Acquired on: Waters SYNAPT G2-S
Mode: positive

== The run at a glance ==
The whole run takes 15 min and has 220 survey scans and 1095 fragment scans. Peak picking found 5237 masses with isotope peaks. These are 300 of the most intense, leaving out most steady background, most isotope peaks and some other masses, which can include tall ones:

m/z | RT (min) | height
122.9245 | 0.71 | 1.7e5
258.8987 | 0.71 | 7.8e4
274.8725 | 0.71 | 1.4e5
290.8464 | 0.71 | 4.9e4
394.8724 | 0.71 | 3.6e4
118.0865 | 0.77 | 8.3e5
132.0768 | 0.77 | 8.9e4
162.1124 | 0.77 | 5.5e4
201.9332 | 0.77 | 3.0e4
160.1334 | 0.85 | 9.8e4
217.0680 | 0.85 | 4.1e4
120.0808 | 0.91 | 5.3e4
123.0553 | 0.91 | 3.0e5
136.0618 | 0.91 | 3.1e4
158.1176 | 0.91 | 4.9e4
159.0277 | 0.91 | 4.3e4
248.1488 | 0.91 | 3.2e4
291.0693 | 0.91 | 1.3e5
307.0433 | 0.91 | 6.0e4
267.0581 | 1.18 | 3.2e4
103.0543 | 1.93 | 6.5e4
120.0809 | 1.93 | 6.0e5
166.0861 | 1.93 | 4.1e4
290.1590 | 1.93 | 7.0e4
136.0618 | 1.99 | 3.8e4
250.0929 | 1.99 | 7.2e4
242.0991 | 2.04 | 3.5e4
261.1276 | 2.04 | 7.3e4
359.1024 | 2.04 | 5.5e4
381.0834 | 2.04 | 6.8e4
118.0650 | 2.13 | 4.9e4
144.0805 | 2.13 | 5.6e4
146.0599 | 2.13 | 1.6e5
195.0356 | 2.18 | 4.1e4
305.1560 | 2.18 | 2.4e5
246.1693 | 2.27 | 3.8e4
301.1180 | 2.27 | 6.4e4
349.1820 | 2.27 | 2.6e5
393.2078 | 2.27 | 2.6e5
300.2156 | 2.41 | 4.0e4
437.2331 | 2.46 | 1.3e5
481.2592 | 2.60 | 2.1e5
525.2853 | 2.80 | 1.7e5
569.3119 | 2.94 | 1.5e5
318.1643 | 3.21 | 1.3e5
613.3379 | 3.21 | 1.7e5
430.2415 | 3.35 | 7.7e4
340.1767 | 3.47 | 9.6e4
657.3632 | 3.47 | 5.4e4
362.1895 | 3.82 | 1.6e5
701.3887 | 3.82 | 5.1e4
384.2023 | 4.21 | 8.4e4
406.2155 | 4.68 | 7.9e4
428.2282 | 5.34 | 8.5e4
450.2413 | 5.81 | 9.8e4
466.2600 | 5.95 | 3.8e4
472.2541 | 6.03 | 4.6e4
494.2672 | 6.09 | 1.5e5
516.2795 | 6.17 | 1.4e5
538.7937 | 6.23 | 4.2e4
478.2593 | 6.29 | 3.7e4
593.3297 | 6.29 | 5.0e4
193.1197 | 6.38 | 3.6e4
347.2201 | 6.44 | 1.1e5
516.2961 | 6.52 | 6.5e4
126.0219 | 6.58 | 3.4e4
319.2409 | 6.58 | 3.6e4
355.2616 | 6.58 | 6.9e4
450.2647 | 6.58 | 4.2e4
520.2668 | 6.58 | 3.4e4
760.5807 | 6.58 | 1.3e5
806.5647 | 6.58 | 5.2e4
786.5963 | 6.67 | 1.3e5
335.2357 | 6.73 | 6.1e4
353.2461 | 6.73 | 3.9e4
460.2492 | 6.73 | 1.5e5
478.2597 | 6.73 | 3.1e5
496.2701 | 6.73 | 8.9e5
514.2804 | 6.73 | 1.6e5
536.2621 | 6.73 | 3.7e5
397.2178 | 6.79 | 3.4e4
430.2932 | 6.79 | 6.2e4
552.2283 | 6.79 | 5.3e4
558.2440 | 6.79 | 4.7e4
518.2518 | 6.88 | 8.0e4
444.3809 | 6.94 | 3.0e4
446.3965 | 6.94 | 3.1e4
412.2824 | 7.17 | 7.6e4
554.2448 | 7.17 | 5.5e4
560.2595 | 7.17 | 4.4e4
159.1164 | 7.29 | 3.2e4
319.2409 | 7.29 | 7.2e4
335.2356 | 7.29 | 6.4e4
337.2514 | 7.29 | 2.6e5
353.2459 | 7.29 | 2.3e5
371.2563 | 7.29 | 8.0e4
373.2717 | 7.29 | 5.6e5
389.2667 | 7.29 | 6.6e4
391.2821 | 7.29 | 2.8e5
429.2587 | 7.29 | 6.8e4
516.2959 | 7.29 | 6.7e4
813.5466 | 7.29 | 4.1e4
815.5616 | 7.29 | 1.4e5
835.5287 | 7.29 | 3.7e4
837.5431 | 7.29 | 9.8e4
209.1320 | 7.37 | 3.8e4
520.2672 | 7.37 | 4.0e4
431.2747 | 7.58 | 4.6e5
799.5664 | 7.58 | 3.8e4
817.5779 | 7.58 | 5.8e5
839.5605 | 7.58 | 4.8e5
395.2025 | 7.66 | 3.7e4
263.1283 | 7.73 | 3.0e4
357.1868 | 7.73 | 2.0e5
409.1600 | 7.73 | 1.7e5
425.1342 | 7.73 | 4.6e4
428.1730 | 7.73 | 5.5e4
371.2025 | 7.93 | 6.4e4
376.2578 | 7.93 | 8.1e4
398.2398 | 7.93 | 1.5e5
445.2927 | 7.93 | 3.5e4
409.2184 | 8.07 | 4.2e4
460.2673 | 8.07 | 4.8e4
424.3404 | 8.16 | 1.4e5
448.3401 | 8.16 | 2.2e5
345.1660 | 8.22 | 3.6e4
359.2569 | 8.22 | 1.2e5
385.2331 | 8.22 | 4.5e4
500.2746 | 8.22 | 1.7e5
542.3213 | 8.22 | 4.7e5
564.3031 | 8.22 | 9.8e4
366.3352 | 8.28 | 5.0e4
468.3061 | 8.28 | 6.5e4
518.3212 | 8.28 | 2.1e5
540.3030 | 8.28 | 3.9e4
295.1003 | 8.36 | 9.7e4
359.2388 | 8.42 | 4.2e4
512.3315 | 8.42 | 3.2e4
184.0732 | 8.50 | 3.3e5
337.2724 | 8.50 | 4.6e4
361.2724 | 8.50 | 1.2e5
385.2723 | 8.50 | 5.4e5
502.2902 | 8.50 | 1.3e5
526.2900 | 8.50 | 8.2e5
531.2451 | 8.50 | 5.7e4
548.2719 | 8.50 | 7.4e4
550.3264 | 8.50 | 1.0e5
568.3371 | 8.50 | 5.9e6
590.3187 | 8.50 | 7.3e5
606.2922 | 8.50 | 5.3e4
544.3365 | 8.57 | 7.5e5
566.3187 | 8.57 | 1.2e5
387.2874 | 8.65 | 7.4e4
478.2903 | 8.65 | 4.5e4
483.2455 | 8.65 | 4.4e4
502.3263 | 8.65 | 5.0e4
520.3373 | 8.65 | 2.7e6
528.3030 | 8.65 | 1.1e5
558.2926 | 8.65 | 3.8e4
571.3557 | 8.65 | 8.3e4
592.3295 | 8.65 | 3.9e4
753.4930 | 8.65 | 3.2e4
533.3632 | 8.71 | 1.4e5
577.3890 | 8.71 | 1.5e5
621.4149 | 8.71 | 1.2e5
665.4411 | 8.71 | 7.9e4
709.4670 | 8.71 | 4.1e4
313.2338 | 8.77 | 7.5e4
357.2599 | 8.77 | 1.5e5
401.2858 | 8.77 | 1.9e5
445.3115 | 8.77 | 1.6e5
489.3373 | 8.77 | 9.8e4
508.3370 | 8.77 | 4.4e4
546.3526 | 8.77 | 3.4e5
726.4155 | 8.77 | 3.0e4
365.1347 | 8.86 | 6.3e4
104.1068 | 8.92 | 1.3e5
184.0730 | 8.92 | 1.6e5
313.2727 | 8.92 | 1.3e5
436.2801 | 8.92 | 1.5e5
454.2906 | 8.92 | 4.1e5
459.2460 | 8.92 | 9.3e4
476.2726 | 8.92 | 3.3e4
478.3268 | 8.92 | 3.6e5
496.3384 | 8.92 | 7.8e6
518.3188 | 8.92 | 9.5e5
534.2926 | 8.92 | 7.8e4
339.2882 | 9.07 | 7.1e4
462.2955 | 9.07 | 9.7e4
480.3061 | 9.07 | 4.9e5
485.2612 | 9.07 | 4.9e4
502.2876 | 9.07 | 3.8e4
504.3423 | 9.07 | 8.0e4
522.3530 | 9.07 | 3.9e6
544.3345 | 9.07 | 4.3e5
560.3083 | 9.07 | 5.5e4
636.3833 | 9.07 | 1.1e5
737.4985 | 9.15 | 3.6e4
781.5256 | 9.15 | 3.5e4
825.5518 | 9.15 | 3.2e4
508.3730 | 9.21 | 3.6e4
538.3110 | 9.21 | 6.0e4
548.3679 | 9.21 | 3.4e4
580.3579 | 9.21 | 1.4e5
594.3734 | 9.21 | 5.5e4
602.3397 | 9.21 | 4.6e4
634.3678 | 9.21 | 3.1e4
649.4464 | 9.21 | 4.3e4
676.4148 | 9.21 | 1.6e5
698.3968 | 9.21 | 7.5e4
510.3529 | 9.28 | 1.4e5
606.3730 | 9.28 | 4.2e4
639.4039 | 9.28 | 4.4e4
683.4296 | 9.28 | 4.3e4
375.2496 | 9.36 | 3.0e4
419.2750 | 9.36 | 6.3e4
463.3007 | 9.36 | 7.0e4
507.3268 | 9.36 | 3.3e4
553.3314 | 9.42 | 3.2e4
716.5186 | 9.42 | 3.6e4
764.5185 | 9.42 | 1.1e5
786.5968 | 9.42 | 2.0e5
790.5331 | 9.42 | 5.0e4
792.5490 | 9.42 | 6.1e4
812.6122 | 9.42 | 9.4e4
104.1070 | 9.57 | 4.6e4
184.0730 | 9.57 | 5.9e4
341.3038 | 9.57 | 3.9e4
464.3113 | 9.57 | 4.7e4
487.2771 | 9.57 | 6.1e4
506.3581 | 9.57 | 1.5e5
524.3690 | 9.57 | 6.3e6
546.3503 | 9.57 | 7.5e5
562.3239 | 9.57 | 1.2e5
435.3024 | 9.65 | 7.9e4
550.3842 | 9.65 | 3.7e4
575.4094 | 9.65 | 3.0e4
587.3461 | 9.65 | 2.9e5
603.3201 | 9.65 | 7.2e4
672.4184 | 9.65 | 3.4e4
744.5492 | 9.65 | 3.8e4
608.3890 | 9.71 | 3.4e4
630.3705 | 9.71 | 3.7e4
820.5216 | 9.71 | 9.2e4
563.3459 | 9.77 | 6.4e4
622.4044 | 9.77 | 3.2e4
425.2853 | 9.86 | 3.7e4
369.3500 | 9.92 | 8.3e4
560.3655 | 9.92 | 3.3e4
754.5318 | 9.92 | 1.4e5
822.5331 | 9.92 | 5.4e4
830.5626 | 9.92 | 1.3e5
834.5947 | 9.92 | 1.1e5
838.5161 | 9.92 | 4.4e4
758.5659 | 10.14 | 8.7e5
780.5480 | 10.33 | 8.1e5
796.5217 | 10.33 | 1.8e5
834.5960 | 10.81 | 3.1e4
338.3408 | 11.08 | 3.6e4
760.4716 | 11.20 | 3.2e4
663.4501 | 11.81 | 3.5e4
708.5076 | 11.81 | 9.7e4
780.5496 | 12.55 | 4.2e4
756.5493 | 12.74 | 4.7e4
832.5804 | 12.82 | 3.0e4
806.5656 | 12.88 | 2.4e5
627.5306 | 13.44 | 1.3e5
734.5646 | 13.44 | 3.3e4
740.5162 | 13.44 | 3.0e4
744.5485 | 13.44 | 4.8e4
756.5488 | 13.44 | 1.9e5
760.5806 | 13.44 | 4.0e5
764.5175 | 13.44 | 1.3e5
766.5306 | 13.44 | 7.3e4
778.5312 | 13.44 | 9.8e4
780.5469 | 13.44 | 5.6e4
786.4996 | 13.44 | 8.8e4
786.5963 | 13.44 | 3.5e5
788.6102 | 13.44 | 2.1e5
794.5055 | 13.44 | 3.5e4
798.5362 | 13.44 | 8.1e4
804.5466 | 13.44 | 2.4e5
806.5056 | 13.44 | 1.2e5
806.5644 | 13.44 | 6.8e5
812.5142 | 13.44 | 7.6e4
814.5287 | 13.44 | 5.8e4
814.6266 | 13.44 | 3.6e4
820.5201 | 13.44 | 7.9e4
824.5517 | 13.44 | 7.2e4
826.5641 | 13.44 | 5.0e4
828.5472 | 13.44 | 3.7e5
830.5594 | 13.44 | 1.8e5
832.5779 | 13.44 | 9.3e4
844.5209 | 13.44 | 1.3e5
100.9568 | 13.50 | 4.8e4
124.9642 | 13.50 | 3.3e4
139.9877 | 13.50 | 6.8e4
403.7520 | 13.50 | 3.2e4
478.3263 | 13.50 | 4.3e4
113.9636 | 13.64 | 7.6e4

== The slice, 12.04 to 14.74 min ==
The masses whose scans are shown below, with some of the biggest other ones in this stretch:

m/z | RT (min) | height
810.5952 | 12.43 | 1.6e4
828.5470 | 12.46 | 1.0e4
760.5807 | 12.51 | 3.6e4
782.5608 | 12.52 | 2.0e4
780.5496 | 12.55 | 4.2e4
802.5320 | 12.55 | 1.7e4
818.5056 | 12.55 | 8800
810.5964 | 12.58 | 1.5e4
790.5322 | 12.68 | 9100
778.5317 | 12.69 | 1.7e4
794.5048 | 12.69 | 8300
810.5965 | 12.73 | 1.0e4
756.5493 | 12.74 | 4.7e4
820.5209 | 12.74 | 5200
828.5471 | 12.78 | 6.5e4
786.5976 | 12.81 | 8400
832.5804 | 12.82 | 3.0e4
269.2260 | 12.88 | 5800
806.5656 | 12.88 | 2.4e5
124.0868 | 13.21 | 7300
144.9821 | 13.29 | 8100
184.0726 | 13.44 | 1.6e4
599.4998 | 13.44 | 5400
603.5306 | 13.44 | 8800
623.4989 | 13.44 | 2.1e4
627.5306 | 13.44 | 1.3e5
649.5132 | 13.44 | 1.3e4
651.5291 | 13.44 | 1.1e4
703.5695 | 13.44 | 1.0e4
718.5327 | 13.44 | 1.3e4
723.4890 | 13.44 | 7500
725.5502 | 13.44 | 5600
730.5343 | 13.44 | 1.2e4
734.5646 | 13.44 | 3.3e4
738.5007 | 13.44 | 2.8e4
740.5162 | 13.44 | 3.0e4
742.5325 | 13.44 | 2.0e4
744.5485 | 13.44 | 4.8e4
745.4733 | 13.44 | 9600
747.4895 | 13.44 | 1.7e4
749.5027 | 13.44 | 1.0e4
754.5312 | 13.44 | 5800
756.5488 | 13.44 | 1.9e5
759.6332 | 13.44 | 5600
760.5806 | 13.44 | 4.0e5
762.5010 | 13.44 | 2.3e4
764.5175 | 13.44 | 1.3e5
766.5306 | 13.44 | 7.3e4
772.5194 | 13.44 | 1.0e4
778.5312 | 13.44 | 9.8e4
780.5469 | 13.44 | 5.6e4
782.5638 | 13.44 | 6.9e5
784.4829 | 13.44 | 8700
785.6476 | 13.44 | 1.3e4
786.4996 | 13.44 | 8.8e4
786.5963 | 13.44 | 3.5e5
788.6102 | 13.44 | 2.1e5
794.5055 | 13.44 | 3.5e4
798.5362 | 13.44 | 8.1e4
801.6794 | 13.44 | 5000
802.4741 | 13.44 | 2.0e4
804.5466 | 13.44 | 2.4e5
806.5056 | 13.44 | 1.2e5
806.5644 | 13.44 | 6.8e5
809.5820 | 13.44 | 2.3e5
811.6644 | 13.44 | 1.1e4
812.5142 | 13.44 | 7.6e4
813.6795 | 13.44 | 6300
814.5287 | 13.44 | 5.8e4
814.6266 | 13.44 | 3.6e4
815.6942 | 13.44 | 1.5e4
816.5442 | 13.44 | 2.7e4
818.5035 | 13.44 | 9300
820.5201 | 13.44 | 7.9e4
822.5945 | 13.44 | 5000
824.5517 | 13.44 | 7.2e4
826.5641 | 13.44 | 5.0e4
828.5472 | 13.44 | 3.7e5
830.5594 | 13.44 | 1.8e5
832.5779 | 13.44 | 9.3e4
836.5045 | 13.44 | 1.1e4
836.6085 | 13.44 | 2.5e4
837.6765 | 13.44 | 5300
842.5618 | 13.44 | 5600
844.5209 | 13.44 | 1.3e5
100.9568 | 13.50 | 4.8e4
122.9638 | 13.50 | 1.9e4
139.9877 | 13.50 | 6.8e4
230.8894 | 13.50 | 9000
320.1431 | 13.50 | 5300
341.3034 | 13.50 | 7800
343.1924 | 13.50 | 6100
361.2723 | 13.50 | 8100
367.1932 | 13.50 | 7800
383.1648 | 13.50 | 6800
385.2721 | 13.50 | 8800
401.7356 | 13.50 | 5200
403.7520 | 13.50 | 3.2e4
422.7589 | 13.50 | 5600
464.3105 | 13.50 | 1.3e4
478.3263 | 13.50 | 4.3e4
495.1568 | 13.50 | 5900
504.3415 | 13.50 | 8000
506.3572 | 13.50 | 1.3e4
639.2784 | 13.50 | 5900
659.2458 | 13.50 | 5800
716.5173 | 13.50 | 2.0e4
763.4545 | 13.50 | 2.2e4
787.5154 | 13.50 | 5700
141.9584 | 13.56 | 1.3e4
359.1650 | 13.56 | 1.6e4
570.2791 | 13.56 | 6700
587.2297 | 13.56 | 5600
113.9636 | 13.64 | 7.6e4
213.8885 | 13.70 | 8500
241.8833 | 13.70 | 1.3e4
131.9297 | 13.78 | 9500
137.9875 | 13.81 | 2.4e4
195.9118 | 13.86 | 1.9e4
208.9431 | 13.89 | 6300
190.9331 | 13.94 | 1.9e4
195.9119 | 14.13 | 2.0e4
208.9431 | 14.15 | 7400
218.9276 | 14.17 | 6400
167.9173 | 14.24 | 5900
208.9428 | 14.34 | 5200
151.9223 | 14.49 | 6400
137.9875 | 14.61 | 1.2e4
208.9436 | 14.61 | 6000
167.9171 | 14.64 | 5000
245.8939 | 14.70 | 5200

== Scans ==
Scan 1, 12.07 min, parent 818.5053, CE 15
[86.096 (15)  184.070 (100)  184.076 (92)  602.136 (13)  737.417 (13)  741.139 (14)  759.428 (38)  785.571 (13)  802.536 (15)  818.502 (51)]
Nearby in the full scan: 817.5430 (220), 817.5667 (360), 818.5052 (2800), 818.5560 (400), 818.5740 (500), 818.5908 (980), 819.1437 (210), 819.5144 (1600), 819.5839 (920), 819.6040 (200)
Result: Formula: undetermined. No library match. The spectrum may be mixed.

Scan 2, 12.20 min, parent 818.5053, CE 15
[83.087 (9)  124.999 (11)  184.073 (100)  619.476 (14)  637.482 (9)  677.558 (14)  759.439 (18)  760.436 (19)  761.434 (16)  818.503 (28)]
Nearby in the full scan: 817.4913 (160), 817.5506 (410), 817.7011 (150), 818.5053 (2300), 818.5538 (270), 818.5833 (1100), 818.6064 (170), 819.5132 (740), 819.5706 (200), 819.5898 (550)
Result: Likely the lipid PC 36:5 (C44H78NO8P, [M+K]+). This ion alone may not settle the call. Estimated probability 0.84. The spectrum may be mixed.
Fragment ions: 818.503 precursor; 759.439 C41H69KO8P+ (loss of C3H9N)

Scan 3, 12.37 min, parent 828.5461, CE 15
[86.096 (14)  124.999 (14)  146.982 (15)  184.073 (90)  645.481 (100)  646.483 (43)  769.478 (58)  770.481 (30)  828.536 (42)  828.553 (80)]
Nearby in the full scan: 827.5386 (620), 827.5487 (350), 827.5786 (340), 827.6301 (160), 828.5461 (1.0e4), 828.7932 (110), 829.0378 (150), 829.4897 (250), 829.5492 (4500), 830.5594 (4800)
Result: Ion formula C46H80NNaO8P+; adduct and structure open. Estimated probability 0.98.
Fragment ions: 828.553 precursor; 769.478 C43H71NaO8P+ (loss of C3H9N); 146.982 C2H5NaO4P+; 86.096 C5H12N+

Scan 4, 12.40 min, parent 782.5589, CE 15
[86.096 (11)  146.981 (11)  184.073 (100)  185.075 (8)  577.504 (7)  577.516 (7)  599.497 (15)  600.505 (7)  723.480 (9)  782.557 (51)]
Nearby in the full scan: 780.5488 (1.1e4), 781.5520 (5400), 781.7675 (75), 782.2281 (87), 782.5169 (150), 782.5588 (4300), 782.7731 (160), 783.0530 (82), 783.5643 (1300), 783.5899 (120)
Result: Formula: undetermined. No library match. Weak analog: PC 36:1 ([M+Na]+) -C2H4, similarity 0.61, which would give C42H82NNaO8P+.

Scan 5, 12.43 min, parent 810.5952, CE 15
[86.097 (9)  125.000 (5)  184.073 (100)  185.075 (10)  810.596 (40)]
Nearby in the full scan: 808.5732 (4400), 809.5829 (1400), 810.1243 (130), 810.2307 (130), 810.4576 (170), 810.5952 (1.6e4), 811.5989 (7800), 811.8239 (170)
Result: Level 3: PC 38:4 | C46H84NO8P | [M+H]+. Only the total of carbons and double bonds is known.
Fragment ions: 810.596 precursor; 184.073 C5H15NO4P+; 125.000 C2H6O4P+; 86.097 C5H12N+

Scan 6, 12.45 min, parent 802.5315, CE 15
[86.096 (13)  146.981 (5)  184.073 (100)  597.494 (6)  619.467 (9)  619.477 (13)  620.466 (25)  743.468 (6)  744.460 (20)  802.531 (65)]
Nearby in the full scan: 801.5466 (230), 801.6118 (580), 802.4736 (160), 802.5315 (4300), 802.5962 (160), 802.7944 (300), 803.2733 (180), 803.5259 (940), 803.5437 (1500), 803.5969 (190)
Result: This mass peaks at the same time as that of scan 2, and together they fit one molecule, C44H78NO8P, as [M+K]+ there and [M+Na]+ here. That would make the ion C44H78NNaO8P+.
Fragment ions: 802.531 precursor; 744.460 C40H68NNaO8P+ (loss of C4H10); 86.096 C5H12N+

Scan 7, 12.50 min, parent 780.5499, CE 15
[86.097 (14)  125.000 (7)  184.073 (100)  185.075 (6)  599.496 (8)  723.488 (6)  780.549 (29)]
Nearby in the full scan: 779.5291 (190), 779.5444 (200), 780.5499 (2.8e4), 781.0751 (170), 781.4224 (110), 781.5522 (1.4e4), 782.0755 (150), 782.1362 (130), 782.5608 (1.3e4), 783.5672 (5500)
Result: This mass peaks at the same time as that of scan 2, and the two masses fit one molecule, C44H78NO8P, as [M+K]+ there and [M+H]+ here. [M+H]+ of PC 36:5, C44H78NO8P (rule-based lipid annotation).
Fragment ions: 780.549 precursor; 184.073 C5H15NO4P+; 125.000 C2H6O4P+; 86.097 C5H12N+

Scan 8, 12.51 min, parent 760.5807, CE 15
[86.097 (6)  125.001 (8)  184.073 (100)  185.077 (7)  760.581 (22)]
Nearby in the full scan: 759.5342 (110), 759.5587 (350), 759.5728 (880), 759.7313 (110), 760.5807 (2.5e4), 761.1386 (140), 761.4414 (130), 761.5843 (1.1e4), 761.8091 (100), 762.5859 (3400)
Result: Level 3: PC 34:1 | C42H82NO8P | [M+H]+. Only the total of carbons and double bonds is known.
Fragment ions: 760.581 precursor; 184.073 C5H15NO4P+; 125.001 C2H6O4P+; 86.097 C5H12N+

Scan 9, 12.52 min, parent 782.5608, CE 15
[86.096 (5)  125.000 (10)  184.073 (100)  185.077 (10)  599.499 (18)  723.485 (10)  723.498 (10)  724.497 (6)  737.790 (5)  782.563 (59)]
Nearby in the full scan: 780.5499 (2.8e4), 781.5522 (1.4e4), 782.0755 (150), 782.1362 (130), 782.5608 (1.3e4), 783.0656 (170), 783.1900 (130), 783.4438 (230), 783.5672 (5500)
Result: Ion formula C42H82NNaO8P+; adduct and structure open. This scan alone may not settle the call. Estimated probability 0.98.
Fragment ions: 782.563 precursor; 599.499 C37H68NaO4+ (loss of C5H14NO4P); 86.096 C5H12N+

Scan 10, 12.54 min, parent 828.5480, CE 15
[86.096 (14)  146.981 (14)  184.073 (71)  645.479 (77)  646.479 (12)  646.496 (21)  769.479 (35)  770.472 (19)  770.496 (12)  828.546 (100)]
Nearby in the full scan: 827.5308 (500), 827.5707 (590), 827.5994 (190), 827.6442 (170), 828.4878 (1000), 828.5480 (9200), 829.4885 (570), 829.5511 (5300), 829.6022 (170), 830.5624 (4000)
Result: Tentative composition C46H80NNaO8P+. Estimated probability 0.59. Likely class: Glycerophospholipids.
Fragment ions: 828.546 precursor; 770.472 C42H70NNaO8P+ (loss of C4H10); 769.479 C43H71NaO8P+ (loss of C3H9N); 146.981 C2H5NaO4P+; 86.096 C5H12N+

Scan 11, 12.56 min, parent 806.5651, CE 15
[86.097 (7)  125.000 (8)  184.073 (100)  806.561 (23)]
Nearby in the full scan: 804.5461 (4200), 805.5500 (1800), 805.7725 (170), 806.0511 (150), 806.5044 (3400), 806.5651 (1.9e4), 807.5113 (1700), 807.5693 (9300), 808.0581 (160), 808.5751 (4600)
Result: Level 3: PC 38:6 | C46H80NO8P | [M+H]+.
Fragment ions: 806.561 precursor; 184.073 C5H15NO4P+; 125.000 C2H6O4P+; 86.097 C5H12N+

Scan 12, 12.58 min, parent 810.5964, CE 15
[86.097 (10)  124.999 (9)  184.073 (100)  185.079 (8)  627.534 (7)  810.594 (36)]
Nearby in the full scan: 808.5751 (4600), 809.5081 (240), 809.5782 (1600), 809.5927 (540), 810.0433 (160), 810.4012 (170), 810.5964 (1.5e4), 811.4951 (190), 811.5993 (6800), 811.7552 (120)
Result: [M+H]+ of PC 38:4, C46H84NO8P (rule-based lipid annotation).
Fragment ions: 810.594 precursor; 627.534 C41H71O4+ (loss of C5H14NO4P); 184.073 C5H15NO4P+; 86.097 C5H12N+

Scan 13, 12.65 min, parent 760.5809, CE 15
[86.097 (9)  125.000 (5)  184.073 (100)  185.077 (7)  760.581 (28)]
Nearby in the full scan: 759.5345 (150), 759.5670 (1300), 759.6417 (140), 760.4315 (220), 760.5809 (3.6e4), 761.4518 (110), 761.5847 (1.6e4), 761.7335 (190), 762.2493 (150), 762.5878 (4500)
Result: [M+H]+ of PC 34:1, C42H82NO8P (rule-based lipid annotation).
Fragment ions: 760.581 precursor; 184.073 C5H15NO4P+; 125.000 C2H6O4P+; 86.097 C5H12N+

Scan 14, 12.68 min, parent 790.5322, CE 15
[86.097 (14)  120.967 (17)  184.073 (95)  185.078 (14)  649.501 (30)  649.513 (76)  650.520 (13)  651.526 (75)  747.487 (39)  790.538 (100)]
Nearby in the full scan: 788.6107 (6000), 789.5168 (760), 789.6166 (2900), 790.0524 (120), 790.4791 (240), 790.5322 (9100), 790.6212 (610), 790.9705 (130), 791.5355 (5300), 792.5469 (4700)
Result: Tentative composition C43H78NNaO8P+. Estimated probability 0.56.
Fragment ions: 790.538 precursor; 86.097 C5H12N+

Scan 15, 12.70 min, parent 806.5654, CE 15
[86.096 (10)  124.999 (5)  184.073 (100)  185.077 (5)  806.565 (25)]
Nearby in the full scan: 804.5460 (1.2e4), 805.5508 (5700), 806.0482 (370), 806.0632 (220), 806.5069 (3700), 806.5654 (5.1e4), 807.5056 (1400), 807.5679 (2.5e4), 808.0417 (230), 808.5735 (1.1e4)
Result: PC 38:6, C46H80NO8P, [M+H]+; phosphatidylcholine by its class-specific fragments.
Fragment ions: 806.565 precursor; 184.073 C5H15NO4P+; 124.999 C2H6O4P+; 86.096 C5H12N+

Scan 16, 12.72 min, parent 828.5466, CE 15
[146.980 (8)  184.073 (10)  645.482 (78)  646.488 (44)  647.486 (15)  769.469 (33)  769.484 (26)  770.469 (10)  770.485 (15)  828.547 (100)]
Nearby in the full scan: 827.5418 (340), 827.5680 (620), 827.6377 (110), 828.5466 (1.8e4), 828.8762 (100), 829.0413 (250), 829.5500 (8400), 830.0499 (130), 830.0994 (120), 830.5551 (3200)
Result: Ion formula C46H80NNaO8P+; adduct and structure open. Estimated probability 0.98.
Fragment ions: 828.547 precursor; 770.485 C43H72NaO8P+•; 770.469 C42H70NNaO8P+ (loss of C4H10)

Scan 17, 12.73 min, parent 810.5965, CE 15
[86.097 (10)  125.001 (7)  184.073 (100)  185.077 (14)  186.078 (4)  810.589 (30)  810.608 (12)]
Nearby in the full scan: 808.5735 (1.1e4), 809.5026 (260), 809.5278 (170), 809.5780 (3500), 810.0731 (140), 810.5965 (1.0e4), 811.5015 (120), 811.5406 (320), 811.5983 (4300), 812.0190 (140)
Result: Ion C46H85NO8P+, likely [M+H]+ of C46H84NO8P; structure open. Estimated probability 0.90.
Fragment ions: 810.608 precursor; 184.073 C5H15NO4P+; 86.097 C5H12N+

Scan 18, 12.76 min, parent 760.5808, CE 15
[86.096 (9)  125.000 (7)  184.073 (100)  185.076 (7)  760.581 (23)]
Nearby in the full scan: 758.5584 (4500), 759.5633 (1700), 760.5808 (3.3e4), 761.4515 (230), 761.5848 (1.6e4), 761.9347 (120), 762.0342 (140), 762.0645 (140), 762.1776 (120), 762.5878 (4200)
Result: PC 34:1, C42H82NO8P, [M+H]+; phosphatidylcholine by its class-specific fragments. Sum composition; the individual chains are not resolved.
Fragment ions: 760.581 precursor; 184.073 C5H15NO4P+; 125.000 C2H6O4P+; 86.096 C5H12N+

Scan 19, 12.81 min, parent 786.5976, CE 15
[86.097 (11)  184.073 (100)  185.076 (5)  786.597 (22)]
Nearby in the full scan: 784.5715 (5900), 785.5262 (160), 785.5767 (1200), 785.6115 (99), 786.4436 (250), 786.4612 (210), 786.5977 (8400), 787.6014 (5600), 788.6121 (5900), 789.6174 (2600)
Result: [M+H]+ of PC 36:2, C44H84NO8P (rule-based lipid annotation).
Fragment ions: 786.597 precursor; 184.073 C5H15NO4P+; 86.097 C5H12N+

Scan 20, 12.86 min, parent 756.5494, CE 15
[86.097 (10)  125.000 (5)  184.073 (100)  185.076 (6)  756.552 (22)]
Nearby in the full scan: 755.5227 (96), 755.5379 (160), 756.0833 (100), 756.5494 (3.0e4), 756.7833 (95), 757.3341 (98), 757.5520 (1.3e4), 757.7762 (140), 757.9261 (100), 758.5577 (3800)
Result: Lipid: PC 34:3 (C42H78NO8P, [M+H]+).
Fragment ions: 756.552 precursor; 184.073 C5H15NO4P+; 125.000 C2H6O4P+; 86.097 C5H12N+

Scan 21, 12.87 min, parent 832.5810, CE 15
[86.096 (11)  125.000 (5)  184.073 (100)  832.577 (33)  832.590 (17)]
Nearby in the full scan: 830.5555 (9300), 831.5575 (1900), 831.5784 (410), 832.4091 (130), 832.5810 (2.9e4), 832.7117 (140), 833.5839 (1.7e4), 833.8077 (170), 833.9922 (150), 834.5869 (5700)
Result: Level 3: PC 40:7 | C48H82NO8P | [M+H]+.
Fragment ions: 832.590 precursor; 832.577 precursor; 184.073 C5H15NO4P+; 125.000 C2H6O4P+; 86.096 C5H12N+

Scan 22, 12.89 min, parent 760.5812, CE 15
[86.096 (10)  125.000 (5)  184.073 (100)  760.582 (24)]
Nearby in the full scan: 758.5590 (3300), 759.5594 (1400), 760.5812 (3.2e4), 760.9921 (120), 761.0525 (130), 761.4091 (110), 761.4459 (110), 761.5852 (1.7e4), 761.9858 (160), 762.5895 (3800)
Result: [M+H]+ of PC 34:1, C42H82NO8P (rule-based lipid annotation).
Fragment ions: 760.582 precursor; 184.073 C5H15NO4P+; 125.000 C2H6O4P+; 86.096 C5H12N+

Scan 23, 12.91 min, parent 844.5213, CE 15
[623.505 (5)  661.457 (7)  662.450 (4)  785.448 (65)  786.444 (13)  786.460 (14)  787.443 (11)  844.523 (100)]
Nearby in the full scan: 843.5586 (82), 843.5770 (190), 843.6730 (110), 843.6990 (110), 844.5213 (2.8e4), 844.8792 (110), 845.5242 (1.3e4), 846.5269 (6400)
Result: Likely the lipid PC 38:6 (C46H80NO8P, [M+K]+). This ion alone may not settle the call. Estimated probability 0.79.
Fragment ions: 844.523 precursor; 786.460 C43H72KO8P+•; 786.444 C42H70KNO8P+ (loss of C4H10); 785.448 C43H71KO8P+ (loss of C3H9N); 662.450 C33H70KNO7P+ (loss of C13H10O)

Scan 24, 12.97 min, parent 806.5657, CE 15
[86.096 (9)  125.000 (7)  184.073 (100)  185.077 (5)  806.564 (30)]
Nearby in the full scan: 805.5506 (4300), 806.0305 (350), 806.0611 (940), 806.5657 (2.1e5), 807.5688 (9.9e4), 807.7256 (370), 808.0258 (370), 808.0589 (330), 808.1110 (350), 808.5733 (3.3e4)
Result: phosphatidylcholine; PC 38:6; C46H80NO8P; [M+H]+.
Fragment ions: 806.564 precursor; 184.073 C5H15NO4P+; 125.000 C2H6O4P+; 86.096 C5H12N+

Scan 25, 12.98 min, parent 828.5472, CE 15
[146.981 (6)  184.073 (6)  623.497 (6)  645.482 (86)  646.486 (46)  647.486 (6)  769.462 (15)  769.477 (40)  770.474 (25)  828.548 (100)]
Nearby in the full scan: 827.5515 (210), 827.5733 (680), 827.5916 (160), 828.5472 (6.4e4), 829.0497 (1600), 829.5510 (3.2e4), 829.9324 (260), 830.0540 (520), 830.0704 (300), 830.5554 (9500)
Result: Elutes with scan 23, and the two masses fit one molecule, C46H80NO8P, as [M+K]+ there and [M+Na]+ here. The ion is then C46H80NNaO8P+.
Fragment ions: 828.548 precursor; 770.474 C42H70NNaO8P+ (loss of C4H10); 769.477 C43H71NaO8P+ (loss of C3H9N); 146.981 C2H5NaO4P+

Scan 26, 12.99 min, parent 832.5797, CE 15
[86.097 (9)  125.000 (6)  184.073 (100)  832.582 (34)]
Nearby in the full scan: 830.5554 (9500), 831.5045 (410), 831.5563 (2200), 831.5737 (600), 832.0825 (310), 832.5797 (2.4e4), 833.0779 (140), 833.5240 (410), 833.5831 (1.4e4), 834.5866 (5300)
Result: Level 3: PC 40:7 | C48H82NO8P | [M+H]+.
Fragment ions: 832.582 precursor; 184.073 C5H15NO4P+; 125.000 C2H6O4P+; 86.097 C5H12N+

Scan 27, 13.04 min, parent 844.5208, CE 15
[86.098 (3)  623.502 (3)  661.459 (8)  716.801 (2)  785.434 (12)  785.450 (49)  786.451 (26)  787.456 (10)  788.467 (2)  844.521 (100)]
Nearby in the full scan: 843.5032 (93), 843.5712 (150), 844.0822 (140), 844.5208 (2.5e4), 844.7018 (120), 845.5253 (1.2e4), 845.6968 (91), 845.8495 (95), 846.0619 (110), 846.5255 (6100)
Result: Likely the lipid PC 38:6 (C46H80NO8P, [M+K]+). This ion alone may not settle the call. Estimated probability 0.80.
Fragment ions: 844.521 precursor; 785.450 C43H71KO8P+ (loss of C3H9N)

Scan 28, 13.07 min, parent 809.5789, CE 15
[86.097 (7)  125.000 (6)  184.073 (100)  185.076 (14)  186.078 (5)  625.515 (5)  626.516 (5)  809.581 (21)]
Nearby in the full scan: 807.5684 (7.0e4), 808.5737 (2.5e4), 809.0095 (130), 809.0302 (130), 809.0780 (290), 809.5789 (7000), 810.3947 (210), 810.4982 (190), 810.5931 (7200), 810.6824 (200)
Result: Tentative composition C44H84NNaO8P+. The selected precursor is its M+1 isotope peak. Estimated probability 0.68.

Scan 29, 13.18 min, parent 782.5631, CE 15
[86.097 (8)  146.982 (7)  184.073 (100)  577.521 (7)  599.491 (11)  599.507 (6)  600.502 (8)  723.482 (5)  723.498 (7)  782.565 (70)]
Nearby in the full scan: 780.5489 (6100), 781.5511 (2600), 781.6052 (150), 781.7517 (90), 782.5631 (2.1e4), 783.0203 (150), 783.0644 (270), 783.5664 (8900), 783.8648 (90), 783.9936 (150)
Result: This mass peaks at the same time as that of scan 18, and together they fit one molecule, C42H82NO8P, as [M+H]+ there and [M+Na]+ here. So this ion is probably C42H82NNaO8P+.
Fragment ions: 782.565 precursor; 146.982 C2H5NaO4P+; 86.097 C5H12N+

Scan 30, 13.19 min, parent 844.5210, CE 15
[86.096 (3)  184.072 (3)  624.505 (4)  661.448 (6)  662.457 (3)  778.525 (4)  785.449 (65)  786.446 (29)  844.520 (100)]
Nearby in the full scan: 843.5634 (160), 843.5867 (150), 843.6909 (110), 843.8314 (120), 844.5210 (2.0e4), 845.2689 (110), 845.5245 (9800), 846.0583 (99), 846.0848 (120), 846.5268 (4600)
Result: Likely the lipid PC 38:6 (C46H80NO8P, [M+K]+). This ion alone may not settle the call. Estimated probability 0.73.
Fragment ions: 844.520 precursor; 786.446 C42H70KNO8P+ (loss of C4H10); 785.449 C43H71KO8P+ (loss of C3H9N); 86.096 C5H12N+

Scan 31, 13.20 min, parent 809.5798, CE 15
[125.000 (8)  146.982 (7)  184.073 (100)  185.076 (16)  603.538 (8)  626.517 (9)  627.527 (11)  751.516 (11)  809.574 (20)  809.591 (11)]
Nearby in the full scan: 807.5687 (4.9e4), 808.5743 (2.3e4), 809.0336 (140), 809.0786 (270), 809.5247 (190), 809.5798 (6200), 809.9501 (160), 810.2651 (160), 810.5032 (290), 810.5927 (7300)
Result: Tentative composition C44H84NNaO8P+. The selected precursor is its M+1 isotope peak. Estimated probability 0.75.

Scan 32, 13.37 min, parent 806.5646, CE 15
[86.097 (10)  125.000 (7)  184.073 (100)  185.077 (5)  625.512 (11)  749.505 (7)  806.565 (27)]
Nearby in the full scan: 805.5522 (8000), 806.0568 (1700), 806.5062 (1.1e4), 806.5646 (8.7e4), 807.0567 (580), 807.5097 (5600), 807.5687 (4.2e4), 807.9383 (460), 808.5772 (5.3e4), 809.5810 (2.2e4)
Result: This mass peaks at the same time as that of scan 23, and together they fit one molecule, C46H80NO8P, as [M+K]+ there and [M+H]+ here. [M+H]+ of PC 38:6, C46H80NO8P. Estimated probability 0.95.
Fragment ions: 806.565 precursor; 184.073 C5H15NO4P+; 125.000 C2H6O4P+; 86.097 C5H12N+

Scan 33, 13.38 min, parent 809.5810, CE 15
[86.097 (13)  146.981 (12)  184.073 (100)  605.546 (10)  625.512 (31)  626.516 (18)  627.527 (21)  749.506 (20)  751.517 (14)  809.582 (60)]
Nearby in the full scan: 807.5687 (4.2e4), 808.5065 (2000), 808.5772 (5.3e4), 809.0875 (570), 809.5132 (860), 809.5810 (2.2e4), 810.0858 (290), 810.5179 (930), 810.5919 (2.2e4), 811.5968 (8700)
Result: Tentatively the lipid PC 38:5 (C46H82NO8P, [M+H]+). The selected precursor is its M+1 isotope peak. Estimated probability 0.63.

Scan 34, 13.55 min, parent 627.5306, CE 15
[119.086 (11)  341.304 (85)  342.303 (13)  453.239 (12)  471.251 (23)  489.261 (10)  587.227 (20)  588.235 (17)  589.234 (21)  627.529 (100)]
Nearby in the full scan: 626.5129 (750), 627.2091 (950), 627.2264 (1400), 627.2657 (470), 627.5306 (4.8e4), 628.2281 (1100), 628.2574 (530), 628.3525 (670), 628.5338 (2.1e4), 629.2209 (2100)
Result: Tentative formulas, best first: C41H71O4+ 0.36. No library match.

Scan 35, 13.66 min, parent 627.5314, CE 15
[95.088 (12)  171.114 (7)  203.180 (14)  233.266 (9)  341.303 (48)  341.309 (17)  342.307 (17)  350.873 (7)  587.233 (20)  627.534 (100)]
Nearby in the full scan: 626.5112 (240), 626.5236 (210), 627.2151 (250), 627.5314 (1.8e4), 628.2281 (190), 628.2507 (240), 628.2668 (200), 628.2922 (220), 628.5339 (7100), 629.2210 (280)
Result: Tentative composition C41H71O4+. The call may need more than this one scan.

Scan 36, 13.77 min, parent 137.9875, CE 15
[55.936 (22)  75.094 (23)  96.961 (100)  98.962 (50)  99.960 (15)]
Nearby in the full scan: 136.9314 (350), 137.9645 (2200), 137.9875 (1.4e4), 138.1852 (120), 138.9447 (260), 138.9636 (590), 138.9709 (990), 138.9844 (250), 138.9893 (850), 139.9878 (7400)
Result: Likely inorganic or metal-containing ion. This scan alone may not settle the call. Estimated probability 0.78.

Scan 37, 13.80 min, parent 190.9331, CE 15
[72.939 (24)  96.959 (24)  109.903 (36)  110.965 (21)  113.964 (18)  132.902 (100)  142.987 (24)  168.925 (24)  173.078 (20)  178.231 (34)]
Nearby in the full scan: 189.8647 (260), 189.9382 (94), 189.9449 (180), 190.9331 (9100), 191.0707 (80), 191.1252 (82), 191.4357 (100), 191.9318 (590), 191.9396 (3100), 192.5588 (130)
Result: Formula: undetermined. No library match.

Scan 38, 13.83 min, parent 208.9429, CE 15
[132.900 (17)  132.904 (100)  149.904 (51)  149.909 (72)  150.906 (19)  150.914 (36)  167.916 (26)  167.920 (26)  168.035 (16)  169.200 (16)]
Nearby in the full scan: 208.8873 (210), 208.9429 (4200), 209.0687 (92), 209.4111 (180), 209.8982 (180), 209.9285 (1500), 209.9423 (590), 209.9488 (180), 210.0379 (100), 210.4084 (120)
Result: Likely inorganic or metal-containing ion. This scan alone may not settle the call. Estimated probability 0.78.

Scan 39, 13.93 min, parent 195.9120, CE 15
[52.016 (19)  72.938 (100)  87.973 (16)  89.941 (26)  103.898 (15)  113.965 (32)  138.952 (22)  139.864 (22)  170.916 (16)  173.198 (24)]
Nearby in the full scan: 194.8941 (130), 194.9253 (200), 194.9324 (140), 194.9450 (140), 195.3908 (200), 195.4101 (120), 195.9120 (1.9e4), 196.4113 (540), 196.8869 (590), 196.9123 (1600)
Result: Likely inorganic or metal-containing ion. This scan alone may not settle the call. Estimated probability 0.78.

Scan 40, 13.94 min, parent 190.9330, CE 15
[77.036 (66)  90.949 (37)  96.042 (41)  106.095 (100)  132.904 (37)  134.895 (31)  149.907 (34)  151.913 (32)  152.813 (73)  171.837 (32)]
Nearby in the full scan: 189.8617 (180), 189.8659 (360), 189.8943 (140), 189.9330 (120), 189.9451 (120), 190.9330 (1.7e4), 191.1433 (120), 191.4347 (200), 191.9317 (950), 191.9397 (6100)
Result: Likely inorganic or metal-containing ion. This scan alone may not settle the call. Estimated probability 0.77.

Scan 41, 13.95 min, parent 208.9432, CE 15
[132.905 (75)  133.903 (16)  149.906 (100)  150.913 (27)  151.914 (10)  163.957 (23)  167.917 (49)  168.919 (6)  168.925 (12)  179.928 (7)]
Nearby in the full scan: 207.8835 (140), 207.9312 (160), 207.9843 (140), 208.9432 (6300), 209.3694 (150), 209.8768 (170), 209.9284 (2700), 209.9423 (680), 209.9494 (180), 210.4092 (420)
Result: Likely inorganic or metal-containing ion. Estimated probability 0.80.

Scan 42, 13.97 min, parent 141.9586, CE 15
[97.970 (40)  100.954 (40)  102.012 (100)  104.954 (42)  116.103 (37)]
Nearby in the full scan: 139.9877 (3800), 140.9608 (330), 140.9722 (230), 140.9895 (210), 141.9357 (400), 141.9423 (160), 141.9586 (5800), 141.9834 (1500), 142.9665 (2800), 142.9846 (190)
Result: Likely inorganic or metal-containing ion. This scan alone may not settle the call. Estimated probability 0.78.

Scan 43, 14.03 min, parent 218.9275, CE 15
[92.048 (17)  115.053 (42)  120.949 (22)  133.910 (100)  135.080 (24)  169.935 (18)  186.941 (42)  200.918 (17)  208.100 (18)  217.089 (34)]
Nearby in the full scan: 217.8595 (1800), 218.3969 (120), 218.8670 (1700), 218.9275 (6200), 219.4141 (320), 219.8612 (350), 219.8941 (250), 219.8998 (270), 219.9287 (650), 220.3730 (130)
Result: Neutral losses: H2O to 200.918. Formula: undetermined. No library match.

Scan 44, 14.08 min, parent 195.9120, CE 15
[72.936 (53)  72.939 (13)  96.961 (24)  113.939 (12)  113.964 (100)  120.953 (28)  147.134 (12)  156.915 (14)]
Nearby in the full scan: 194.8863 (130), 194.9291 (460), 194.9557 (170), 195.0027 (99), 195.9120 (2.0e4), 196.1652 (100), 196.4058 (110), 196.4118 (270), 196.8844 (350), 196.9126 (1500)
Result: Likely inorganic or metal-containing ion. This scan alone may not settle the call. Estimated probability 0.78.

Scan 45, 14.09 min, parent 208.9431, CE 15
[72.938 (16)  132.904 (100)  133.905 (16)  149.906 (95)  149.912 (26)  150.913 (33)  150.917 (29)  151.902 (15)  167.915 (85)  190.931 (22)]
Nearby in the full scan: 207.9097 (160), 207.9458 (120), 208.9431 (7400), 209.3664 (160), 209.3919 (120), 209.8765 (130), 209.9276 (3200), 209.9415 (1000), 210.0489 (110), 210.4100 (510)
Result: Likely inorganic or metal-containing ion. Estimated probability 0.80.

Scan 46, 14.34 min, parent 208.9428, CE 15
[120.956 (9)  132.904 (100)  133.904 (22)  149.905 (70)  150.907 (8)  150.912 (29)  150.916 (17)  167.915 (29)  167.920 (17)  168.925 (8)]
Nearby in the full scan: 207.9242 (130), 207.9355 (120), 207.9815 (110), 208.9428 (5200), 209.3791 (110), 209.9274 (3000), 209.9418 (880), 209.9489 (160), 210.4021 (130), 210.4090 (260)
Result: Likely inorganic or metal-containing ion. Estimated probability 0.80.

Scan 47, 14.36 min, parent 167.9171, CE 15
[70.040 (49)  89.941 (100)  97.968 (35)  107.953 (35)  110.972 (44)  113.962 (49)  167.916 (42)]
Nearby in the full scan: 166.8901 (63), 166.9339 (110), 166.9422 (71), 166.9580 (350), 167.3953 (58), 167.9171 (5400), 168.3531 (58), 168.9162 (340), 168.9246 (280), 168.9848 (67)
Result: Likely inorganic or metal-containing ion. This scan alone may not settle the call. Estimated probability 0.78.

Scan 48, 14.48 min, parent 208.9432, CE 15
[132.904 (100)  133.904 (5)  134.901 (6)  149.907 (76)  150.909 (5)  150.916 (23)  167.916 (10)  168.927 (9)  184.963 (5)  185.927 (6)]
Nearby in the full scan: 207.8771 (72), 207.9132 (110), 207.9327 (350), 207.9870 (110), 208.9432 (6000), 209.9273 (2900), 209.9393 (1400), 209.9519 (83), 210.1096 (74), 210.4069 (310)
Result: Likely inorganic or metal-containing ion. Estimated probability 0.80.

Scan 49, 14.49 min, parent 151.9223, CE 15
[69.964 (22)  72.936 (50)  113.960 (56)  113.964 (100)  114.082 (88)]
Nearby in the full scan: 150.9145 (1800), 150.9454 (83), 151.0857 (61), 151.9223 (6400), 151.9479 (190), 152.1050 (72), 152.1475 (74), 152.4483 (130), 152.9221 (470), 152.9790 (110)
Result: Likely inorganic or metal-containing ion. This scan alone may not settle the call. Estimated probability 0.78.

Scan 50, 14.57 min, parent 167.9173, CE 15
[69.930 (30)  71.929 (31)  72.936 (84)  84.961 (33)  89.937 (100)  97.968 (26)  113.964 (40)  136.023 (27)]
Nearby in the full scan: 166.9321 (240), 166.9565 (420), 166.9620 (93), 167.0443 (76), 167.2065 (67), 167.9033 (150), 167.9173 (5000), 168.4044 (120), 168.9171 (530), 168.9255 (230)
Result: Likely inorganic or metal-containing ion. Estimated probability 0.80.

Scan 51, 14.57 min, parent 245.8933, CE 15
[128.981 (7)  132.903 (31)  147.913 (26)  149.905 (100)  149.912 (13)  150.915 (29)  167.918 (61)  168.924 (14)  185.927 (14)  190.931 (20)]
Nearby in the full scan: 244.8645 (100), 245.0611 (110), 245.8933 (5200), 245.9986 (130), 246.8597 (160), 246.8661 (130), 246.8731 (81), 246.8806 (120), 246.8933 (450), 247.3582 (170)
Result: Likely inorganic or metal-containing ion. Estimated probability 0.80.

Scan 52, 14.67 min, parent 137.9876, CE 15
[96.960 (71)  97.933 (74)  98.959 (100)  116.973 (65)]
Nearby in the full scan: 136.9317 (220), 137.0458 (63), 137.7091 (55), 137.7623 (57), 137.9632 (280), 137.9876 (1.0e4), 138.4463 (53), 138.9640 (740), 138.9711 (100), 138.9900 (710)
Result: Likely inorganic or metal-containing ion. This scan alone may not settle the call. Estimated probability 0.78.

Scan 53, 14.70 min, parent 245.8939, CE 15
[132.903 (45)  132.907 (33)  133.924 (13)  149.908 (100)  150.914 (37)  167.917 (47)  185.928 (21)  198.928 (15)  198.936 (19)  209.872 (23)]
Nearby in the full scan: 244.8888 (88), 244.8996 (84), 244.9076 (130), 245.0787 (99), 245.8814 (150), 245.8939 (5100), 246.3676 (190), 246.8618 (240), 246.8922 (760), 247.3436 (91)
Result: Likely inorganic or metal-containing ion. Estimated probability 0.80.

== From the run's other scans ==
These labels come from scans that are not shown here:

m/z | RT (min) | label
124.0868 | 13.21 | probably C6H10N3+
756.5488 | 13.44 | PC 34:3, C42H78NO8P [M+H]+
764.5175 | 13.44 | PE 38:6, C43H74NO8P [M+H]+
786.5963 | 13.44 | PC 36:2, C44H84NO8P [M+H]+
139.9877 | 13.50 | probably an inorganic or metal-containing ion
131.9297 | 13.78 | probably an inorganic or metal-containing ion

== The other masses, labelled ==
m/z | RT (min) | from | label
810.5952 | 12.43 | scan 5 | PC 38:4, C46H84NO8P [M+H]+
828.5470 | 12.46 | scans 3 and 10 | C46H80NNaO8P+
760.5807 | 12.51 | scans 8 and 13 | PC 34:1, C42H82NO8P [M+H]+
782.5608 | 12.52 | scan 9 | probably C42H82NNaO8P+
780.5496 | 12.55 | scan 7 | PC 36:5, C44H78NO8P [M+H]+
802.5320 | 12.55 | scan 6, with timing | probably [M+Na]+ of the molecule that gives 780.5496 (PC 36:5)
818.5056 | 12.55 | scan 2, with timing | probably [M+K]+ of the molecule that gives 780.5496 (PC 36:5)
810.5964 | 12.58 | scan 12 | PC 38:4, C46H84NO8P [M+H]+
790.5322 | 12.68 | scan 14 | tentatively C43H78NNaO8P+
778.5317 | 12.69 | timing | probably [M+Na]+ of the molecule that gives 756.5493 (PC 34:3)
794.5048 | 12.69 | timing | probably [M+K]+ of the molecule that gives 756.5493 (PC 34:3)
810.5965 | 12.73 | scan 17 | probably C46H84NO8P [M+H]+
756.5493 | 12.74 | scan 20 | PC 34:3, C42H78NO8P [M+H]+
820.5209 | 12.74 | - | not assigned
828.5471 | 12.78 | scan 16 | C46H80NNaO8P+
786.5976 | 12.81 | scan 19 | PC 36:2, C44H84NO8P [M+H]+
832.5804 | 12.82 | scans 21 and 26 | PC 40:7, C48H82NO8P [M+H]+
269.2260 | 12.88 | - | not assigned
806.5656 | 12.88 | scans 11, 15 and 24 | PC 38:6, C46H80NO8P [M+H]+
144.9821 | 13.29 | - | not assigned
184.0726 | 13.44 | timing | probably an in-source fragment of the molecule that gives 806.5644 (PC 38:6)
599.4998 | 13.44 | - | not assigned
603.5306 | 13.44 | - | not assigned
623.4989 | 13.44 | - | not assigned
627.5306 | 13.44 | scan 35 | tentatively C41H71O4+
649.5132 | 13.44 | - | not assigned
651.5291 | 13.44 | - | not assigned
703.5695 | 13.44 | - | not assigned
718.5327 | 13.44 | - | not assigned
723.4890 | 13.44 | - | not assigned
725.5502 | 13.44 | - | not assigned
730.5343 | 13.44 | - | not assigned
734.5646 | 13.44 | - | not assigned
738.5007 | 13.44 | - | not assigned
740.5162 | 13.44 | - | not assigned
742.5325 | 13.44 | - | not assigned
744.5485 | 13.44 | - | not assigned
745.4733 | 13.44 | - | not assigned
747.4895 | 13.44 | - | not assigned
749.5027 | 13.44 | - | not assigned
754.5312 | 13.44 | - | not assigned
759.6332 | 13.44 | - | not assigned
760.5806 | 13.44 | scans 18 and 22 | PC 34:1, C42H82NO8P [M+H]+
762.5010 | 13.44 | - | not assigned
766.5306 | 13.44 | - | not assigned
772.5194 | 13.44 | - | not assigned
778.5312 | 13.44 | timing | probably [M+Na]+ of the molecule that gives 756.5488 (PC 34:3)
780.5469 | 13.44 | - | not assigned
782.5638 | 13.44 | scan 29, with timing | probably [M+Na]+ of the molecule that gives 760.5806 (PC 34:1)
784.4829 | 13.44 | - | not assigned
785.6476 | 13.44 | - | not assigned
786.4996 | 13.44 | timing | probably [M+Na]+ of the molecule that gives 764.5175 (PE 38:6)
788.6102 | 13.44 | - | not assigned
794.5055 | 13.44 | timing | probably [M+K]+ of the molecule that gives 756.5488 (PC 34:3)
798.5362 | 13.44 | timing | probably [M+K]+ of the molecule that gives 760.5806 (PC 34:1)
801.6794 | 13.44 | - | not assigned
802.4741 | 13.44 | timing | probably [M+K]+ of the molecule that gives 764.5175 (PE 38:6)
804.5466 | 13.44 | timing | probably [M+2Na-H]+ of the molecule that gives 760.5806 (PC 34:1)
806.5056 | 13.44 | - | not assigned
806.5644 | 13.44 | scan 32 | PC 38:6, C46H80NO8P [M+H]+
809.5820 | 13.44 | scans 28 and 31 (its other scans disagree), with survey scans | probably an isotope peak of 808.5779
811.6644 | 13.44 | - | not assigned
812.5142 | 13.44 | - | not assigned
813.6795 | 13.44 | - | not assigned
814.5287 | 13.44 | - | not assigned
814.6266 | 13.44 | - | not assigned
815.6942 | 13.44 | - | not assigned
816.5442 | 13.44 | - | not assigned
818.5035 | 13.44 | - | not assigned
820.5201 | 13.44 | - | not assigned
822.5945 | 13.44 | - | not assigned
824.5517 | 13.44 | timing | probably [M+K]+ of the molecule that gives 786.5963 (PC 36:2)
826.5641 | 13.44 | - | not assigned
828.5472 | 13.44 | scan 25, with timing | probably [M+Na]+ of the molecule that gives 806.5644 (PC 38:6)
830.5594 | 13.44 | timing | probably [M+2Na-H]+ of the molecule that gives 786.5963 (PC 36:2)
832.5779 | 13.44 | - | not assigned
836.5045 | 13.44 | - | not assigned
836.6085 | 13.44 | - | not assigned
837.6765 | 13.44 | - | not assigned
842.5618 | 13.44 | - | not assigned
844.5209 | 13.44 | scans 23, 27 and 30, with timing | probably [M+K]+ of the molecule that gives 806.5644 (PC 38:6)
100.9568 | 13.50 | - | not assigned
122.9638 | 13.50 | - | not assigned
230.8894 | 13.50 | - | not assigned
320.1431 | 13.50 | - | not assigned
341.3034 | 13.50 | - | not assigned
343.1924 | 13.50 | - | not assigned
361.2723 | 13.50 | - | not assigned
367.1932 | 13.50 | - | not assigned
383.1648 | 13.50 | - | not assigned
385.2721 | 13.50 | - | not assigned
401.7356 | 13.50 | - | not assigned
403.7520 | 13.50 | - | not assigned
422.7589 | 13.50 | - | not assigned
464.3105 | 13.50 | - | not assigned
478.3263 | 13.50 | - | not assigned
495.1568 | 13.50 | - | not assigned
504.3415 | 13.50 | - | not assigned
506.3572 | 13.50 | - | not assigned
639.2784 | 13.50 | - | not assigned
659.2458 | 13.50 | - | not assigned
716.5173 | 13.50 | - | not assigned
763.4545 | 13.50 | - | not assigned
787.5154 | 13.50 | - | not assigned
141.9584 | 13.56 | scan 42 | probably an inorganic or metal-containing ion
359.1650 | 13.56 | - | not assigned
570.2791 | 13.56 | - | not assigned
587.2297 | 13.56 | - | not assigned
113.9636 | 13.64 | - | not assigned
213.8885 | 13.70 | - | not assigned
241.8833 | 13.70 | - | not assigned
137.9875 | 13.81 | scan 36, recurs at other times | probably an inorganic or metal-containing ion (perhaps background, or a peak's tail)
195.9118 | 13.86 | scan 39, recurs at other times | probably an inorganic or metal-containing ion (perhaps background, or a peak's tail)
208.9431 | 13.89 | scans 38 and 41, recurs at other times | probably an inorganic or metal-containing ion (perhaps background, or a peak's tail)
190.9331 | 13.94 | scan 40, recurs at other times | probably an inorganic or metal-containing ion (perhaps background, or a peak's tail)
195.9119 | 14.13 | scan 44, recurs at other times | probably an inorganic or metal-containing ion (perhaps background, or a peak's tail)
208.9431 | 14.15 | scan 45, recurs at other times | probably an inorganic or metal-containing ion (perhaps background, or a peak's tail)
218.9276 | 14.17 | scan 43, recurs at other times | not assigned (perhaps background, or a peak's tail)
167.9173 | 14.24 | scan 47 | probably an inorganic or metal-containing ion
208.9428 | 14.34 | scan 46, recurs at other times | probably an inorganic or metal-containing ion (perhaps background, or a peak's tail)
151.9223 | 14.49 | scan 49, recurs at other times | probably an inorganic or metal-containing ion (perhaps background, or a peak's tail)
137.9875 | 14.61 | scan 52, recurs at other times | probably an inorganic or metal-containing ion (perhaps background, or a peak's tail)
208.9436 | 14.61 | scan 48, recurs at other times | probably an inorganic or metal-containing ion (perhaps background, or a peak's tail)
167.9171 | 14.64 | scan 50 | probably an inorganic or metal-containing ion
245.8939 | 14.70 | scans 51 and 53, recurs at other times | probably an inorganic or metal-containing ion (perhaps background, or a peak's tail)

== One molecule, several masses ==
- At 12.55 min, 3 masses probably come from one molecule, PC 36:5 (C44H78NO8P): 780.5496 [M+H]+, 802.5320 [M+Na]+ and 818.5056 [M+K]+.
- At 12.74 min, 3 masses probably come from one molecule, PC 34:3 (C42H78NO8P): 756.5493 [M+H]+, 778.5317 [M+Na]+ and 794.5048 [M+K]+.
- At 13.44 min, 4 masses probably come from one molecule, PC 38:6 (C46H80NO8P): 806.5644 [M+H]+, 828.5472 [M+Na]+, 844.5209 [M+K]+ and 184.0726 fragment.
- At 13.44 min, 4 masses probably come from one molecule, PC 34:1 (C42H82NO8P): 760.5806 [M+H]+, 782.5638 [M+Na]+, 798.5362 [M+K]+ and 804.5466 [M+2Na-H]+.
- At 13.44 min, 3 masses probably come from one molecule, PC 36:2 (C44H84NO8P): 786.5963 [M+H]+, 824.5517 [M+K]+ and 830.5594 [M+2Na-H]+.
- At 13.44 min, 3 masses probably come from one molecule, PC 34:3 (C42H78NO8P): 756.5488 [M+H]+, 778.5312 [M+Na]+ and 794.5055 [M+K]+.
- At 13.44 min, 3 masses probably come from one molecule, PE 38:6 (C43H74NO8P): 764.5175 [M+H]+, 786.4996 [M+Na]+ and 802.4741 [M+K]+.